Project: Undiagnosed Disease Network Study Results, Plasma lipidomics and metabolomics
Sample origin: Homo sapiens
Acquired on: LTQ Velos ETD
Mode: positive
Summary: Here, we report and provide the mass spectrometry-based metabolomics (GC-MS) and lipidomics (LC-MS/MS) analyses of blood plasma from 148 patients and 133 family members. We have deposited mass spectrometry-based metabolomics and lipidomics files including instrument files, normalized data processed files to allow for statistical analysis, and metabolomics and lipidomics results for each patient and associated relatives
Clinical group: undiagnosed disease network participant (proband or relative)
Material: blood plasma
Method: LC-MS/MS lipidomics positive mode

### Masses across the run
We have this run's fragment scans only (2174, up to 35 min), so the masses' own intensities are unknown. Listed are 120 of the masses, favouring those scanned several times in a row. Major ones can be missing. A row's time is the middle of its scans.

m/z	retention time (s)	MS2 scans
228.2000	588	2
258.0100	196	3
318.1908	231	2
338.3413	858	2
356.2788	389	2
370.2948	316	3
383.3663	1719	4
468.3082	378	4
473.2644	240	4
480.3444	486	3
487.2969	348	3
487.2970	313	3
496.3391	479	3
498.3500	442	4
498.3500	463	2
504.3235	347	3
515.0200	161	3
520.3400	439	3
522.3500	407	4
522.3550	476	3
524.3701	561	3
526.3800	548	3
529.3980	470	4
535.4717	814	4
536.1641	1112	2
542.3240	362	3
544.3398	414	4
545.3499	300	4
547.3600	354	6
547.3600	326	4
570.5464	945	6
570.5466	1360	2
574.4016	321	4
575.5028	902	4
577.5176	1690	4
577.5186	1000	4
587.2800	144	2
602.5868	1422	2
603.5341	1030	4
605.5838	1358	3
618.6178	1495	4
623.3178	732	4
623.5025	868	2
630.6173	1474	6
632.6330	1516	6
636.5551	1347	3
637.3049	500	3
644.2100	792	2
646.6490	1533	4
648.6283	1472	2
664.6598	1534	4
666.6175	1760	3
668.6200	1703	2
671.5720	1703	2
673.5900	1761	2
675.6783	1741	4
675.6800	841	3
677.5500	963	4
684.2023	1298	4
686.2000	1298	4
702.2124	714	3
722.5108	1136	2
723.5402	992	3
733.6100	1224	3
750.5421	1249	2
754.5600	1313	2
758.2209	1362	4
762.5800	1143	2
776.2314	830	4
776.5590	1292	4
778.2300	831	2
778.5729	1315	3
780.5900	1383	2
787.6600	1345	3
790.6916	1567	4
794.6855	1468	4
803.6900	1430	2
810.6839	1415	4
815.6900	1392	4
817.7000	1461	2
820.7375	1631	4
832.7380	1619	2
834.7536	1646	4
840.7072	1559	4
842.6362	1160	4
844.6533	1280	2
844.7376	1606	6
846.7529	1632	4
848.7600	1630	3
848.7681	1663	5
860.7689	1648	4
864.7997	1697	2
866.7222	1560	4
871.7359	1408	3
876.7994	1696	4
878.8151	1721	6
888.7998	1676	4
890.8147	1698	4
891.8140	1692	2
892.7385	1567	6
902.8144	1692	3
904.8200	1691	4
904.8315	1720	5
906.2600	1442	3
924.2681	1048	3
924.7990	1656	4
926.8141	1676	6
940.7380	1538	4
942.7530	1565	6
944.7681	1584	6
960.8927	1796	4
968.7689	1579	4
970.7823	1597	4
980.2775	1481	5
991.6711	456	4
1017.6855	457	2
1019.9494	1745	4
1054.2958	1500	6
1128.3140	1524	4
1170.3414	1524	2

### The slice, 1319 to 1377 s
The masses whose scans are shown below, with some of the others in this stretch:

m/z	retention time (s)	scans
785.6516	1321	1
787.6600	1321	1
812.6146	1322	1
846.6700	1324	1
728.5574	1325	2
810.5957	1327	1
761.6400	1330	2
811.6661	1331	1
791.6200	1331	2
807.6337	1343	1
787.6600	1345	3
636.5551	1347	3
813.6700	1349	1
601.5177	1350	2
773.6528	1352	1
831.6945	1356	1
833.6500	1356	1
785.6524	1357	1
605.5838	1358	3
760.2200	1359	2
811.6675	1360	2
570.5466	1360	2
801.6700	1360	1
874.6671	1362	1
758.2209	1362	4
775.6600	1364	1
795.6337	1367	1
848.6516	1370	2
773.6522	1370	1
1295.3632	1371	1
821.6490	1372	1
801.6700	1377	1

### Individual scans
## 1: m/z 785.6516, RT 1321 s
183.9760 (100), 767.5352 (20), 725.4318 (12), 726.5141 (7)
Tentative composition C45H90N2O6P+.

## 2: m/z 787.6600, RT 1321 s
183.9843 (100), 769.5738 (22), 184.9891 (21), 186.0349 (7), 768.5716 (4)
Tentative composition C45H90N2O6P+. The selected precursor is its M+2 isotope peak.

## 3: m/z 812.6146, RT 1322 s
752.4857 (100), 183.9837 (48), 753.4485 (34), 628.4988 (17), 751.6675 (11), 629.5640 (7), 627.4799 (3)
Tentative composition C46H87NO8P+. This scan alone may not settle the call. Much of the strong signal is not assigned to this ion.

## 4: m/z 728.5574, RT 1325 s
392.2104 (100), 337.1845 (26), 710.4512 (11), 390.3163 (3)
Tentative composition C41H79NO7P+. Estimated probability 0.79. Class: Glycerophospholipids. This scan alone may not settle the call.
Assigned peaks:
  m/z 392.2104 C22H33O4P+•

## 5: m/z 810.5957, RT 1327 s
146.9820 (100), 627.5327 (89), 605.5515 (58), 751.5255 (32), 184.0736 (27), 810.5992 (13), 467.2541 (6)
Tentative composition C44H86NNaO8P+. This scan alone may not settle the call. Estimated probability 0.85.
Assigned peaks:
  m/z 810.5992 C44H86NNaO8P+ (precursor)
  m/z 751.5255 C41H77NaO8P+ (C3H9N lost)
  m/z 605.5515 C39H73O4+
  m/z 467.2541 C23H41NaO6P+
  m/z 146.9820 C2H5NaO4P+

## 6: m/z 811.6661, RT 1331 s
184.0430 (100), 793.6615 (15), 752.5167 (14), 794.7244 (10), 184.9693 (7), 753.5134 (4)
A weak lead: SM 40:0;O2, C45H93N2O6P, [M+Na]+. This scan alone may not settle the call. Estimated probability 0.52.

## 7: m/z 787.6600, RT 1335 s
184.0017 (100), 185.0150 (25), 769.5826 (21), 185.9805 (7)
Tentative composition C45H90N2O6P+. The selected precursor is its M+2 isotope peak.

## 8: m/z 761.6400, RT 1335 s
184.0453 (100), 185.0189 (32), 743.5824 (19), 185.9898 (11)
Tentative composition C43H88N2O6P+. The selected precursor is its M+2 isotope peak.

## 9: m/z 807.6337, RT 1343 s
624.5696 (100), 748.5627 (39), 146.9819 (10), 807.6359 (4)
A weak lead: SM 40:2;O2, C45H89N2O6P, [M+Na]+. Estimated probability 0.51.
Assigned peaks:
  m/z 807.6359 C45H89N2NaO6P+ (precursor)
  m/z 748.5627 C42H80NNaO6P+ (C3H9N lost)
  m/z 146.9819 C2H5NaO4P+

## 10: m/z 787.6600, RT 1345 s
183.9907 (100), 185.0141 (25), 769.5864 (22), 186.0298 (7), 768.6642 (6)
Tentative composition C45H90N2O6P+. The selected precursor is its M+2 isotope peak.

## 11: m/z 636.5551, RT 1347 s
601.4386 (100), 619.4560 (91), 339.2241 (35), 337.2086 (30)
Tentative composition C39H74NO5+. This scan alone may not settle the call. Much of the strong signal is not assigned to this ion.

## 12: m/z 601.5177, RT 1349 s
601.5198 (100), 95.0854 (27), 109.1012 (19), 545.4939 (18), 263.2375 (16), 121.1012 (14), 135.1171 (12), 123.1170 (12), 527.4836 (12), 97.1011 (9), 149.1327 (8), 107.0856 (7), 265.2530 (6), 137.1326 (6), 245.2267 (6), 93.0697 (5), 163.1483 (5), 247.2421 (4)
Tentative composition C39H69O4+. Estimated probability 0.85.
Assigned peaks:
  m/z 601.5198 C39H69O4+ (precursor)
  m/z 545.4939 C36H65O3+ (C3H4O lost)
  m/z 527.4836 C36H63O2+ (C3H6O2 lost)
  m/z 265.2530 C18H33O+
  m/z 263.2375 C18H31O+
  m/z 247.2421 C18H31+
  m/z 245.2267 C18H29+
  m/z 163.1483 C12H19+
  m/z 149.1327 C11H17+
  m/z 137.1326 C10H17+
  m/z 135.1171 C10H15+
  m/z 123.1170 C9H15+
  m/z 121.1012 C9H13+
  m/z 109.1012 C8H13+
  m/z 107.0856 C8H11+
  m/z 97.1011 C7H13+
  m/z 95.0854 C7H11+
  m/z 93.0697 C7H9+

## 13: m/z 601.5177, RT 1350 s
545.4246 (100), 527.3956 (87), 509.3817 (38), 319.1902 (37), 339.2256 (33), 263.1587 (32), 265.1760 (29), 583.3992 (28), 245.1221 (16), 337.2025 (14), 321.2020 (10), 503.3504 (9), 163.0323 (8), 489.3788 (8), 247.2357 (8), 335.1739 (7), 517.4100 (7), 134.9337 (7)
Tentative composition C39H69O4+. This scan alone may not settle the call. Much of the strong signal is not assigned to this ion.

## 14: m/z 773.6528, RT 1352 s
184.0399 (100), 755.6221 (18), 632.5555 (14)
Tentative composition C44H90N2O6P+.

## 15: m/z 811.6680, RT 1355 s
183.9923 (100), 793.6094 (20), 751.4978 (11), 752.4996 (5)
A weak lead: SM 42:3;O2, C47H91N2O6P, [M+H]+. This scan alone may not settle the call. Estimated probability 0.64.
Assigned peaks:
  m/z 183.9923 C7H5O4P+•

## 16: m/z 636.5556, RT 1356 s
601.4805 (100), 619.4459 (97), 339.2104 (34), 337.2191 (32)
Tentative composition C39H74NO5+. This scan alone may not settle the call. Much of the strong signal is not assigned to this ion.

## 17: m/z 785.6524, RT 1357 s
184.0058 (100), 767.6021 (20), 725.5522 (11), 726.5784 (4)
Composition C45H90N2O6P+; not identified further. This scan alone may not settle the call.

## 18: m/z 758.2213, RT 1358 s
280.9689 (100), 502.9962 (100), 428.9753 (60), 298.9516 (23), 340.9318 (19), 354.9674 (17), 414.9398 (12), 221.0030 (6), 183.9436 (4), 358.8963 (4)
Reads as siloxane background ion. This scan alone may not settle the call. Estimated probability 0.93.

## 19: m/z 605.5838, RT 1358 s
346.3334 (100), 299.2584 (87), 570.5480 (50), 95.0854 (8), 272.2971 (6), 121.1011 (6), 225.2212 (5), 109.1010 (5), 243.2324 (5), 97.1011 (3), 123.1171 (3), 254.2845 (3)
Precursor loses H2O + NH3 to 570.5480. Low-mass fragments fit 121.1011 C9H13+, 95.0854 C7H11+.

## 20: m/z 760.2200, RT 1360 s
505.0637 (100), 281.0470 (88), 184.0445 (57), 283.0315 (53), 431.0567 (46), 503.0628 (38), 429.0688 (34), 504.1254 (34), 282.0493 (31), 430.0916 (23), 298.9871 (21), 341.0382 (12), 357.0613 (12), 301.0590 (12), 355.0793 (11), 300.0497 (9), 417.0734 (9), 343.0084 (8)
Reads as siloxane background ion. This scan alone may not settle the call. Estimated probability 0.93.

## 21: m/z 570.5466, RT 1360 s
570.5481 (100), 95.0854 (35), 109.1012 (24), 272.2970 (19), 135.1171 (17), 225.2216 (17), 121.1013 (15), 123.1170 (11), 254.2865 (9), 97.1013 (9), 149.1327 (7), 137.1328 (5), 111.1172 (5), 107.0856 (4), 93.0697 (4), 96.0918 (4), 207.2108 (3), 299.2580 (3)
Tentative composition C35H72NO4+. This scan alone may not settle the call. Estimated probability 0.73.
Assigned peaks:
  m/z 570.5481 C35H72NO4+ (precursor)
  m/z 299.2580 C18H35O3+
  m/z 225.2216 C15H29O+
  m/z 207.2108 C15H27+
  m/z 149.1327 C11H17+
  m/z 137.1328 C10H17+
  m/z 135.1171 C10H15+
  m/z 123.1170 C9H15+
  m/z 121.1013 C9H13+
  m/z 111.1172 C8H15+
  m/z 109.1012 C8H13+
  m/z 107.0856 C8H11+
  m/z 97.1013 C7H13+
  m/z 95.0854 C7H11+
  m/z 93.0697 C7H9+

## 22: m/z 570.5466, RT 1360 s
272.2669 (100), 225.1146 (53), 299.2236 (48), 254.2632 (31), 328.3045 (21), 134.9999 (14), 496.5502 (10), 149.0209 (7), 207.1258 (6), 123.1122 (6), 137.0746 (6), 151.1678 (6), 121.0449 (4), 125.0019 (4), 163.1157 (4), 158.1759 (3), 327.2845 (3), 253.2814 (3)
Tentative composition C35H72NO4+. This scan alone may not settle the call. Much of the strong signal is not assigned to this ion.

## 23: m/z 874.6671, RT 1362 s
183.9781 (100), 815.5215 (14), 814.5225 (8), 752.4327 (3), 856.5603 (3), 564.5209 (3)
Tentative composition C52H93NO7P+. This scan alone may not settle the call.

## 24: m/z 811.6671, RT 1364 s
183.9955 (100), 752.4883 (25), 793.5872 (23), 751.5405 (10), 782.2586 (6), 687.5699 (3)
Probably SM 42:3;O2, C47H91N2O6P, as [M+H]+. This scan alone may not settle the call. Estimated probability 0.76.

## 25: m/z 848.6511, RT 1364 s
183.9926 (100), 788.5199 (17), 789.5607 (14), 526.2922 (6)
Tentative composition C50H91NO7P+. This scan alone may not settle the call. Estimated probability 0.84.
Assigned peaks:
  m/z 526.2922 C27H45NO7P+
  m/z 183.9926 C7H5O4P+•

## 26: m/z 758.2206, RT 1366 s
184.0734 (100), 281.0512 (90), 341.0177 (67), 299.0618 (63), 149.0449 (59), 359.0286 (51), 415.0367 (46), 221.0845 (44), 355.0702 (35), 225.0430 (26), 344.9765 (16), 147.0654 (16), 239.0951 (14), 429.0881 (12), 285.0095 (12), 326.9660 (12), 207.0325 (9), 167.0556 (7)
Low-mass fragments fit 149.0449 C5H9O5+, 147.0654 C6H11O4+.

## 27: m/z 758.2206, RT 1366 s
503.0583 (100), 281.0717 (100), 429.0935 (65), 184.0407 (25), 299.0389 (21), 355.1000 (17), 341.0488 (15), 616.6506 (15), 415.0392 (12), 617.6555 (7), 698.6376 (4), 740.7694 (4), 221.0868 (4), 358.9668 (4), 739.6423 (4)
Reads as siloxane background ion. This scan alone may not settle the call. Estimated probability 0.93.

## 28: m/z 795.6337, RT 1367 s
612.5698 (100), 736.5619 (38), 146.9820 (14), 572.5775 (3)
Ion C44H89N2NaO6P+, likely [M+Na]+ of C44H89N2O6P; structure open. Estimated probability 0.77. Class: Sphingolipids.
Assigned peaks:
  m/z 736.5619 C41H80NNaO6P+ (C3H9N lost)
  m/z 146.9820 C2H5NaO4P+

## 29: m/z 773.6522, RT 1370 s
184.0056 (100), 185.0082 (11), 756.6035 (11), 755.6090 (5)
Comes out with scan 28, and the two masses fit one molecule, C44H89N2O6P, as [M+Na]+ there and [M+H]+ here. The ion is then C44H90N2O6P+.

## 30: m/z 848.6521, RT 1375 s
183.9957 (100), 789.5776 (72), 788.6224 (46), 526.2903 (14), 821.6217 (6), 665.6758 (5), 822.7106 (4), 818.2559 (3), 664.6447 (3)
Ion C50H91NO7P+, likely [M+H]+ of C50H90NO7P; structure open. This scan alone may not settle the call. Estimated probability 0.75.
Assigned peaks:
  m/z 789.5776 C47H82O7P+ (C3H9N lost)

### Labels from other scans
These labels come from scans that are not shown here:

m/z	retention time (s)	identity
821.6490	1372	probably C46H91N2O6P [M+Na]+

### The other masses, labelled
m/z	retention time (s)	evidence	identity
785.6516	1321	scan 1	tentatively C45H90N2O6P+
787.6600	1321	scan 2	perhaps an isotope peak of C45H90N2O6P+
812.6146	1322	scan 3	tentatively C46H87NO8P+ (the spectrum may be mixed)
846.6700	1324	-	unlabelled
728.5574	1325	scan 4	tentatively C41H79NO7P+
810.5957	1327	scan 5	tentatively C44H86NNaO8P+
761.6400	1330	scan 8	perhaps an isotope peak of C43H88N2O6P+
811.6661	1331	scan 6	tentatively SM 40:0;O2, C45H93N2O6P [M+Na]+
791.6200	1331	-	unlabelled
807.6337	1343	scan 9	tentatively SM 40:2;O2, C45H89N2O6P [M+Na]+
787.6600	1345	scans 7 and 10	perhaps an isotope peak of C45H90N2O6P+
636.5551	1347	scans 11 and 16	tentatively C39H74NO5+ (the spectrum may be mixed)
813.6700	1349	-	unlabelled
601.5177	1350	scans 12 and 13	tentatively C39H69O4+
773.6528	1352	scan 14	tentatively C44H90N2O6P+
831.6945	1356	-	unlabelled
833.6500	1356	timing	probably [M+Na]+ of the molecule that gives 811.6675 (likely SM 42:3;O2)
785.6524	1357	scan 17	probably C45H90N2O6P+
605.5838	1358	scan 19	unlabelled
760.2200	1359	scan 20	probably a siloxane background ion
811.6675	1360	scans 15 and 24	likely SM 42:3;O2, C47H91N2O6P [M+H]+
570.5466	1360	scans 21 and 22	tentatively C35H72NO4+
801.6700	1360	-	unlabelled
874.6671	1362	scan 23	tentatively C52H93NO7P+
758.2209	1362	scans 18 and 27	probably a siloxane background ion
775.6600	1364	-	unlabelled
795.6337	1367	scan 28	probably C44H89N2O6P [M+Na]+
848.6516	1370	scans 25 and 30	probably C50H90NO7P [M+H]+
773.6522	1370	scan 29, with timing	probably [M+H]+ of the molecule that gives 795.6337 (C44H89N2O6P)
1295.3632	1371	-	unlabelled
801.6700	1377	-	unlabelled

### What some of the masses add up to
- At 1360 s, 2 masses probably come from one molecule, likely SM 42:3;O2 (C47H91N2O6P): 811.6675 [M+H]+ and 833.6500 [M+Na]+.
- At 1367 s, 2 masses probably come from one molecule, C44H89N2O6P: 795.6337 [M+Na]+ and 773.6522 [M+H]+.